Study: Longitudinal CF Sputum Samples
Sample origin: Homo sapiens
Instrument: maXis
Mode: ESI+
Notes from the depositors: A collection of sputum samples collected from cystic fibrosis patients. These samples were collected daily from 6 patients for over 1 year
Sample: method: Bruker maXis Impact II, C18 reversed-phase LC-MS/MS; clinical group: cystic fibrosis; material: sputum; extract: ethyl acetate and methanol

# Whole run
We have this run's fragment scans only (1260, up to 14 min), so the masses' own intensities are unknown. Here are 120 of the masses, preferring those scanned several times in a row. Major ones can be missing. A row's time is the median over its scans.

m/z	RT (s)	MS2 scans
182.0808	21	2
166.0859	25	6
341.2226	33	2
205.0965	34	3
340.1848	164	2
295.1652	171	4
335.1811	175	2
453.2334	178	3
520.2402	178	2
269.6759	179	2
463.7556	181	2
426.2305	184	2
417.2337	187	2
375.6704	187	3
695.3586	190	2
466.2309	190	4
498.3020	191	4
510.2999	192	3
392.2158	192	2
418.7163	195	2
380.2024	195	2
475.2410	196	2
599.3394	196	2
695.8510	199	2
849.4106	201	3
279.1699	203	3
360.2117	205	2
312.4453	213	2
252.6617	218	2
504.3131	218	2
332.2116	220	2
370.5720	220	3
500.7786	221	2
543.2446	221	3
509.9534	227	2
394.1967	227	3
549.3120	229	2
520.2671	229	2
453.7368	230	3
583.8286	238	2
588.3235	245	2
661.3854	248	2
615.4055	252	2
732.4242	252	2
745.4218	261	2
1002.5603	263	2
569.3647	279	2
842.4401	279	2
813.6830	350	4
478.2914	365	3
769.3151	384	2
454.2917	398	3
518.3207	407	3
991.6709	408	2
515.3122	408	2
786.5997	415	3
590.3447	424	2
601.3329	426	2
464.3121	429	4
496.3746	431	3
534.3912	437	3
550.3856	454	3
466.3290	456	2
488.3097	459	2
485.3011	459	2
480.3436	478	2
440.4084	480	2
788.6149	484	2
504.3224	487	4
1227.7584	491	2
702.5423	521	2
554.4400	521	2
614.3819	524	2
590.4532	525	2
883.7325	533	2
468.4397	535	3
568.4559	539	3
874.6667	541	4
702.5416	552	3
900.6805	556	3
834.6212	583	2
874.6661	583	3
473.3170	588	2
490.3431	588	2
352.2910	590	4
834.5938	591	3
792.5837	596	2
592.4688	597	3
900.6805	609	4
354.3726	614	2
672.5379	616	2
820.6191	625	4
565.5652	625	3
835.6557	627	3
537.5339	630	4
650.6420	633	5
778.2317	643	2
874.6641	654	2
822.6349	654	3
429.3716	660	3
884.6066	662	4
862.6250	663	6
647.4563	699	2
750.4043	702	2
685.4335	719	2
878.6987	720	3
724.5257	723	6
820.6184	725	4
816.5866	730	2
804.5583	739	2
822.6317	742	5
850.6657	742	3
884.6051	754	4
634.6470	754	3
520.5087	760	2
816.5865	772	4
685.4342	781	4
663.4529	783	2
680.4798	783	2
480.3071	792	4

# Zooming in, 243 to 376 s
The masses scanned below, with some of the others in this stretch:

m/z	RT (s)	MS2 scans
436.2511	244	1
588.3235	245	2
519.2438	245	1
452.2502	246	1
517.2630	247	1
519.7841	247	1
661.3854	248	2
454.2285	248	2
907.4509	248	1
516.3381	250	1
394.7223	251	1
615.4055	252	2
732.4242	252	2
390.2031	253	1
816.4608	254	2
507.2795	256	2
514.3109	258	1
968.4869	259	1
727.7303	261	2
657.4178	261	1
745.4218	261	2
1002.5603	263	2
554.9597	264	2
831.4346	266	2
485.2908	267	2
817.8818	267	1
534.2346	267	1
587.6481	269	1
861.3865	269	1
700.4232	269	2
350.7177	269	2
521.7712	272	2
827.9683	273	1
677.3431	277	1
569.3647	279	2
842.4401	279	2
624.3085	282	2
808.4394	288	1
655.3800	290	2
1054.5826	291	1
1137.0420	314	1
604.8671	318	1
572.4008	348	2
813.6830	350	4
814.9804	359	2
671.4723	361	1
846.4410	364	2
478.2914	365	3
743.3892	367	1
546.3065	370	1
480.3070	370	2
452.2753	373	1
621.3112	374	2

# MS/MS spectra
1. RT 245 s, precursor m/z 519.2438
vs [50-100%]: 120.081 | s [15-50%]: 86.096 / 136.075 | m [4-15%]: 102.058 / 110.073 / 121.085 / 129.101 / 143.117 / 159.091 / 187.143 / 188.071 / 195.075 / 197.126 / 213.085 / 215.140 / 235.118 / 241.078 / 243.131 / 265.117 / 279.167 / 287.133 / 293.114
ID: Ion formula probably C25H35N4O8+. This scan alone may not settle the call. Estimated probability 0.81.
Ranked candidates for C25H36N4O9 [M+H-H2O]+: CCC(C)C(NC(=O)C(CCC(=O)O)NC(=O)C(CCC(=O)O)NC(=O)C(N)Cc1ccccc1)C(=O)O (11%); not listed (89%)
Annotated peaks: 265.117 C13H17N2O4+; 241.078 C5H13N4O7+; 235.118 C11H15N4O2+; 215.140 C13H17N3+•; 195.075 C9H11N2O3+; 188.071 C11H10NO2+; 187.143 C9H19N2O2+; 159.091 C10H11N2+; 143.117 C7H15N2O+; 136.075 C8H10NO+; 120.081 C8H10N+; 86.096 C5H12N+

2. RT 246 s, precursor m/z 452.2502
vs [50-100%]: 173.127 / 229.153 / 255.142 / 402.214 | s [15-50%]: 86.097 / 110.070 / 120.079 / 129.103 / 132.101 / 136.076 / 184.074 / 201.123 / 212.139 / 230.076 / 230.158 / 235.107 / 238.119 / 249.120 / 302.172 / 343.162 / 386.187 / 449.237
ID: Ion formula probably C20H38NO10+. The call may need more than this one scan.

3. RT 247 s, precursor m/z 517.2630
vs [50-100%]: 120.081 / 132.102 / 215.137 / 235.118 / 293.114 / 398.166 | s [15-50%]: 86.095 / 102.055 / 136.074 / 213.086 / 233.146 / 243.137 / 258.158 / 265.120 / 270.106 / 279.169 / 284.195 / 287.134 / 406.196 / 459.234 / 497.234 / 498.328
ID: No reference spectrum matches. Formula: undetermined. By mass alone: 132.102 C6H14NO2+, 120.081 C8H10N+, 102.055 C4H8NO2+. Often a marker: 120.081 (phenylalanine immonium); isomers are possible.

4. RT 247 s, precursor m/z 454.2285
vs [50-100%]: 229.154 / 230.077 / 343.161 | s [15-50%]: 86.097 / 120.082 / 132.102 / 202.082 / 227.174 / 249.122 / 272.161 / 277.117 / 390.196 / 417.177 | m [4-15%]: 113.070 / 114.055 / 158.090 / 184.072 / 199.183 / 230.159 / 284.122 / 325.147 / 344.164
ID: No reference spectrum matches. Formula: undetermined. By mass alone: 132.102 C6H14NO2+, 114.055 C5H8NO2+, 86.097 C5H12N+.

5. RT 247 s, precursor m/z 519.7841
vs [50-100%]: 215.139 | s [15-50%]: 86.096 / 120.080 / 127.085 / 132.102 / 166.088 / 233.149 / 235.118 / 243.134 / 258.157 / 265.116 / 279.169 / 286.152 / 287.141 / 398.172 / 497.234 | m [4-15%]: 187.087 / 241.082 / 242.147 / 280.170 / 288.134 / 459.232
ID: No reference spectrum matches. Formula: undetermined. By mass alone: 132.102 C6H14NO2+, 120.080 C8H10N+, 86.096 C5H12N+. Often a marker: 120.080 (phenylalanine immonium), 86.096 (leucine or isoleucine immonium); isomers are possible.

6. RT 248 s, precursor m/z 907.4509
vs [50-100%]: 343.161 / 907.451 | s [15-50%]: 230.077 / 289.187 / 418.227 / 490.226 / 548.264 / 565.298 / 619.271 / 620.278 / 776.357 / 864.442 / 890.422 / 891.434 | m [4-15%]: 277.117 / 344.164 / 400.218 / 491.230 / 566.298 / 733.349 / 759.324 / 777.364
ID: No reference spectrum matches. Formula: undetermined. Neutral losses: NH3 to 890.422, HNCO to 864.442.

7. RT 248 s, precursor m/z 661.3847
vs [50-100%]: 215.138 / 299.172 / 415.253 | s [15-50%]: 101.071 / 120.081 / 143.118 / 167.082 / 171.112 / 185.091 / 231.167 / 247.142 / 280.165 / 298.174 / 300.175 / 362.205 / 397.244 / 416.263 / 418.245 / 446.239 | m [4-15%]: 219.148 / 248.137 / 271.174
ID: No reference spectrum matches. Formula: undetermined. By mass alone: 171.112 C8H15N2O2+, 143.118 C7H15N2O+, 120.081 C8H10N+, 101.071 C4H9N2O+. Often a marker: 120.081 (phenylalanine immonium); isomers are possible.

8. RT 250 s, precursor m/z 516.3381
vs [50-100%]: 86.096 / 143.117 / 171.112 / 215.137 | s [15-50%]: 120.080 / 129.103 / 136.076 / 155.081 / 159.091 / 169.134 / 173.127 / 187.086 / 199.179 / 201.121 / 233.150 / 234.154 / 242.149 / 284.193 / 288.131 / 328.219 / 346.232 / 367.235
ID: Ion formula probably C24H46N5O7+. Estimated probability 0.56.
Annotated peaks: 346.232 C16H32N3O5+; 328.219 C11H30N5O6+; 288.131 C12H20N2O6+•; 284.193 C9H26N5O5+; 242.149 C11H20N3O3+; 233.150 C10H21N2O4+; 199.179 C11H23N2O+; 187.086 C11H11N2O+; 173.127 C8H17N2O2+; 171.112 C8H15N2O2+; 169.134 C9H17N2O+; 159.091 C10H11N2+; 155.081 C7H11N2O2+; 143.117 C7H15N2O+; 136.076 C8H10NO+; 129.103 C6H13N2O+; 120.080 C8H10N+; 86.096 C5H12N+

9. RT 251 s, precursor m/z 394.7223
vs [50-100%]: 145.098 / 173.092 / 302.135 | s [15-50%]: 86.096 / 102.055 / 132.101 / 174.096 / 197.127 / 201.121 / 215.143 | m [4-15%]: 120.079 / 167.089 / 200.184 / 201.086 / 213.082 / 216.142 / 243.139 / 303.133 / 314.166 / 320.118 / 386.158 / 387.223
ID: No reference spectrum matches. Formula: undetermined. By mass alone: 173.092 C7H13N2O3+, 102.055 C4H8NO2+, 86.096 C5H12N+. Often a marker: 86.096 (leucine or isoleucine immonium); isomers are possible.

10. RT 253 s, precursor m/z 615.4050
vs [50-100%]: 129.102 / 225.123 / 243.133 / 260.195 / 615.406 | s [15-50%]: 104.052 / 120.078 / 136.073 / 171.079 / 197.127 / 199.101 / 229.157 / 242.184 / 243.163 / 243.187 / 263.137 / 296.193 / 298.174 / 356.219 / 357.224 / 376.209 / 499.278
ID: Ion C29H55N6O8+, likely [M+H]+ of C29H54N6O8; structure open. This scan alone may not settle the call. Estimated probability 0.89.
Annotated peaks: 615.406 precursor; 357.224 C15H29N6O4+; 356.219 C19H32O6+•; 298.174 C14H24N3O4+; 263.137 C12H17N5O2+•; 260.195 C12H26N3O3+; 243.133 C11H19N2O4+; 229.157 C16H21O+; 225.123 C11H17N2O3+; 197.127 C8H15N5O+•; 171.079 C12H11O+; 129.102 C6H13N2O+

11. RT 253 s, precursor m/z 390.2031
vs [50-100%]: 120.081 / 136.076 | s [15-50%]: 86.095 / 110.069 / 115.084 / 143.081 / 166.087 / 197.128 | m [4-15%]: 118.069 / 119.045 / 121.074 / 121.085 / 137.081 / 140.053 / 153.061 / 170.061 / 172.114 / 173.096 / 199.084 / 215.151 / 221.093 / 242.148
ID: Ion formula probably C20H28N3O5+. This scan alone may not settle the call. Estimated probability 0.75.
Ranked candidates for C20H29N3O6 [M+H-H2O]+: Phe-Glu-Ile, CCC(C)C(NC(=O)C(CCC(=O)O)NC(=O)C(N)Cc1ccccc1)C(=O)O (23%); Phe-Leu-Glu, CC(C)CC(NC(=O)C(N)Cc1ccccc1)C(=O)NC(CCC(=O)O)C(=O)O (3%); Phe-Glu-Leu, CC(C)CC(NC(=O)C(CCC(=O)O)NC(=O)C(N)Cc1ccccc1)C(=O)O (3%); not listed (71%)
Annotated peaks: 197.128 C10H17N2O2+; 173.096 C12H13O+; 166.087 C9H12NO2+; 143.081 C6H11N2O2+; 120.081 C8H10N+; 119.045 C3H7N2O3+

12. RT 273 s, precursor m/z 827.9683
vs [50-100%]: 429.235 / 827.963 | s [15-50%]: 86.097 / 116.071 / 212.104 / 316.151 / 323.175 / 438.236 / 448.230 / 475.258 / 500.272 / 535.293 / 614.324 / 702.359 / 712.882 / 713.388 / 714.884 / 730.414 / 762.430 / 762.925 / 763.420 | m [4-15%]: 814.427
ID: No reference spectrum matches. Formula: undetermined. By mass alone: 116.071 C5H10NO2+, 86.097 C5H12N+. Often a marker: 86.097 (leucine or isoleucine immonium); isomers are possible.

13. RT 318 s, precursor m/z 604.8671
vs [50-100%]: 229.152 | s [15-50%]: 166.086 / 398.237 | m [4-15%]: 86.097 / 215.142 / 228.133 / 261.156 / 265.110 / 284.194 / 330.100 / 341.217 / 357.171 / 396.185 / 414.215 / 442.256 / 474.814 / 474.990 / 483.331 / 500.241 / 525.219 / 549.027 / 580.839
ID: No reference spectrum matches. Formula: undetermined. By mass alone: 166.086 C9H12NO2+, 86.097 C5H12N+.

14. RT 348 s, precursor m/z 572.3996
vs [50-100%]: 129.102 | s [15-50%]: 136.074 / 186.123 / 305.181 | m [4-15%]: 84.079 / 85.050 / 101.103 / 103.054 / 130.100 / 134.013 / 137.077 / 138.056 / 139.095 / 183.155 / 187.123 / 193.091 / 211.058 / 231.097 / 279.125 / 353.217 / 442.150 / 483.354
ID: Ion formula probably C28H54N5O7+. This scan alone may not settle the call. Estimated probability 0.76.
Annotated peaks: 353.217 C17H29N4O4+; 305.181 C12H25N4O5+; 231.097 C9H15N2O5+; 187.123 C12H15N2+; 186.123 C8H16N3O2+; 136.074 C6H8N4+•; 129.102 C6H13N2O+; 103.054 C8H7+

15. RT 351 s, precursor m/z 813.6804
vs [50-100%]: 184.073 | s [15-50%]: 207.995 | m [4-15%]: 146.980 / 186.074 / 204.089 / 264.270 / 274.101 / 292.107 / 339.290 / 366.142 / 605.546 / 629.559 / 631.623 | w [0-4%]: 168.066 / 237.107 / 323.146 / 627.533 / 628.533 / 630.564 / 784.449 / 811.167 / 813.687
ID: Likely the lipid SM 42:2;O2 (C47H93N2O6P, [M+H]+). Estimated probability 0.74.
Annotated peaks: 813.687 precursor; 629.559 C38H78O4P+

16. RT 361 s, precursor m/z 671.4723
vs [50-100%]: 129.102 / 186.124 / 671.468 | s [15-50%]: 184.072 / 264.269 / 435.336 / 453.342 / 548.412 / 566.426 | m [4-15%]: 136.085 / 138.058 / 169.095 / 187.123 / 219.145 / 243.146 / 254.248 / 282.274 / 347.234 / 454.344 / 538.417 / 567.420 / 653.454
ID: Ion C33H63N6O8+, likely [M+H]+ of C33H62N6O8; structure open. Estimated probability 0.77.
Annotated peaks: 671.468 precursor; 567.420 C29H55N6O5+; 566.426 C30H56N5O5+; 538.417 C25H56N5O7+; 254.248 C16H32NO+; 219.145 C8H19N4O3+; 187.123 C12H15N2+; 129.102 C6H13N2O+

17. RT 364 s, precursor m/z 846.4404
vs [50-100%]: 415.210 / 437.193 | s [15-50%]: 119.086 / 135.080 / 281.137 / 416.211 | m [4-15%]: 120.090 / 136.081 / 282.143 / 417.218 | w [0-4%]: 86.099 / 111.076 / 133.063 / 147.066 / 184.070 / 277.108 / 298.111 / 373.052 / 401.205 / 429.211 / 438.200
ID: Tentatively Austinoneol, C=C1C2(C)CC3=C(C)C4(C=CC(=O)OC4(C)C)CCC3(C)C1(C(=O)OC)C(=O)C2O or a related isomer (C24H30O6, [2M+NH4]+). Another ion of the same compound would help confirm this. Estimated probability 0.52.
Annotated peaks: 437.193 C26H29O6+; 417.218 C31H29O+; 415.210 C24H31O6+; 281.137 C15H21O5+; 135.080 C9H11O+

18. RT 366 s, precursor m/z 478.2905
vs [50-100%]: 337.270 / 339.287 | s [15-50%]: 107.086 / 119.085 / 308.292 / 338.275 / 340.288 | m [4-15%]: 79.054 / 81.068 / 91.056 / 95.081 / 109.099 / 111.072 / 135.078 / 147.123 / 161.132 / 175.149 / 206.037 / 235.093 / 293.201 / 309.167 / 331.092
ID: Likely the lipid LPE 18:2 (C23H44NO7P, [M+H]+). Estimated probability 0.74.
Annotated peaks: 339.287 C21H39O3+; 161.132 C12H17+; 119.085 C9H11+; 107.086 C8H11+; 79.054 C6H7+

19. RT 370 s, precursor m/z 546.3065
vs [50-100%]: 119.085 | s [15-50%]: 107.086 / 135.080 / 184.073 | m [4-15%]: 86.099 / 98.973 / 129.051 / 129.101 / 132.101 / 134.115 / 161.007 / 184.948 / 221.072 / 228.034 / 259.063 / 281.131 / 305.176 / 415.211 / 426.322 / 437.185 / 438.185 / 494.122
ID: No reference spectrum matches. Formula: undetermined. By mass alone: 135.080 C9H11O+, 119.085 C9H11+, 107.086 C8H11+.

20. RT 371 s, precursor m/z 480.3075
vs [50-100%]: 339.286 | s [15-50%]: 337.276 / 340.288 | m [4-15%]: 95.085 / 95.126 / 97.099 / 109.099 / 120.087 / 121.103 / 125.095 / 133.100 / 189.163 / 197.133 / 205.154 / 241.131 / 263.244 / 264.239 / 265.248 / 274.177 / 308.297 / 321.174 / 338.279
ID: The ion is C23H47NO7P+.

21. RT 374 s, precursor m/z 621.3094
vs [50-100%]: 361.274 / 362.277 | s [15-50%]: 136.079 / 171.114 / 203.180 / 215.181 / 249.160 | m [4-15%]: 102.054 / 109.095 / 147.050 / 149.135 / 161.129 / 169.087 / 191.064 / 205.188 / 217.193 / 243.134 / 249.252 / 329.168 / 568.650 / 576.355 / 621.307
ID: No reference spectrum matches. Formula: undetermined.

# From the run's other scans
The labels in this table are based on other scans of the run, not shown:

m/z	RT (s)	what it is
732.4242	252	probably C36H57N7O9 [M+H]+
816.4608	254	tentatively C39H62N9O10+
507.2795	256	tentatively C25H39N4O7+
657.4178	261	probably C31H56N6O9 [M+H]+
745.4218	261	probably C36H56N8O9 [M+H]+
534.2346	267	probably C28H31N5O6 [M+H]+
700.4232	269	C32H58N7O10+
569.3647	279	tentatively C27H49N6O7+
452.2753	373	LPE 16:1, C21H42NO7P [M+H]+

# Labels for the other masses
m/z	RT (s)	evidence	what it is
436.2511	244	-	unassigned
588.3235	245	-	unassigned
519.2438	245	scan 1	tentatively C25H35N4O8+
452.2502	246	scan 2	tentatively C20H38NO10+
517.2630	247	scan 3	unassigned
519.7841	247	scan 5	unassigned
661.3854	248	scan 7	unassigned
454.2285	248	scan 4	unassigned
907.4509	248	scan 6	unassigned
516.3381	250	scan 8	tentatively C24H46N5O7+
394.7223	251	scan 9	unassigned
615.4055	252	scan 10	probably C29H54N6O8 [M+H]+
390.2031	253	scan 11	tentatively C20H28N3O5+
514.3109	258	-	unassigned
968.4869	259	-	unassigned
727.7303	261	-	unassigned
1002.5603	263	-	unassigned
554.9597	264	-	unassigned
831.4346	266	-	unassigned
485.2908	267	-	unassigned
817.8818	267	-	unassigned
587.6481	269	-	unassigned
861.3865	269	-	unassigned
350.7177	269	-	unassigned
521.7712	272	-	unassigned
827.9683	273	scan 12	unassigned
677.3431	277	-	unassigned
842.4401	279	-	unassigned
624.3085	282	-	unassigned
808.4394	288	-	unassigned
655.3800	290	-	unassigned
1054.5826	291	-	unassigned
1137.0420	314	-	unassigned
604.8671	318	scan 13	unassigned
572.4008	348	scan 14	tentatively C28H54N5O7+
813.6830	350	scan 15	likely SM 42:2;O2, C47H93N2O6P [M+H]+
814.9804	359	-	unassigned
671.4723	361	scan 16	probably C33H62N6O8 [M+H]+
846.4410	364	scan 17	tentatively Austinoneol or an isomer, C24H30O6 [2M+NH4]+
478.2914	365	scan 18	likely LPE 18:2, C23H44NO7P [M+H]+
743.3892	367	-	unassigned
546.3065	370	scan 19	unassigned
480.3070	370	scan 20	probably C23H47NO7P+
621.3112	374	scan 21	unassigned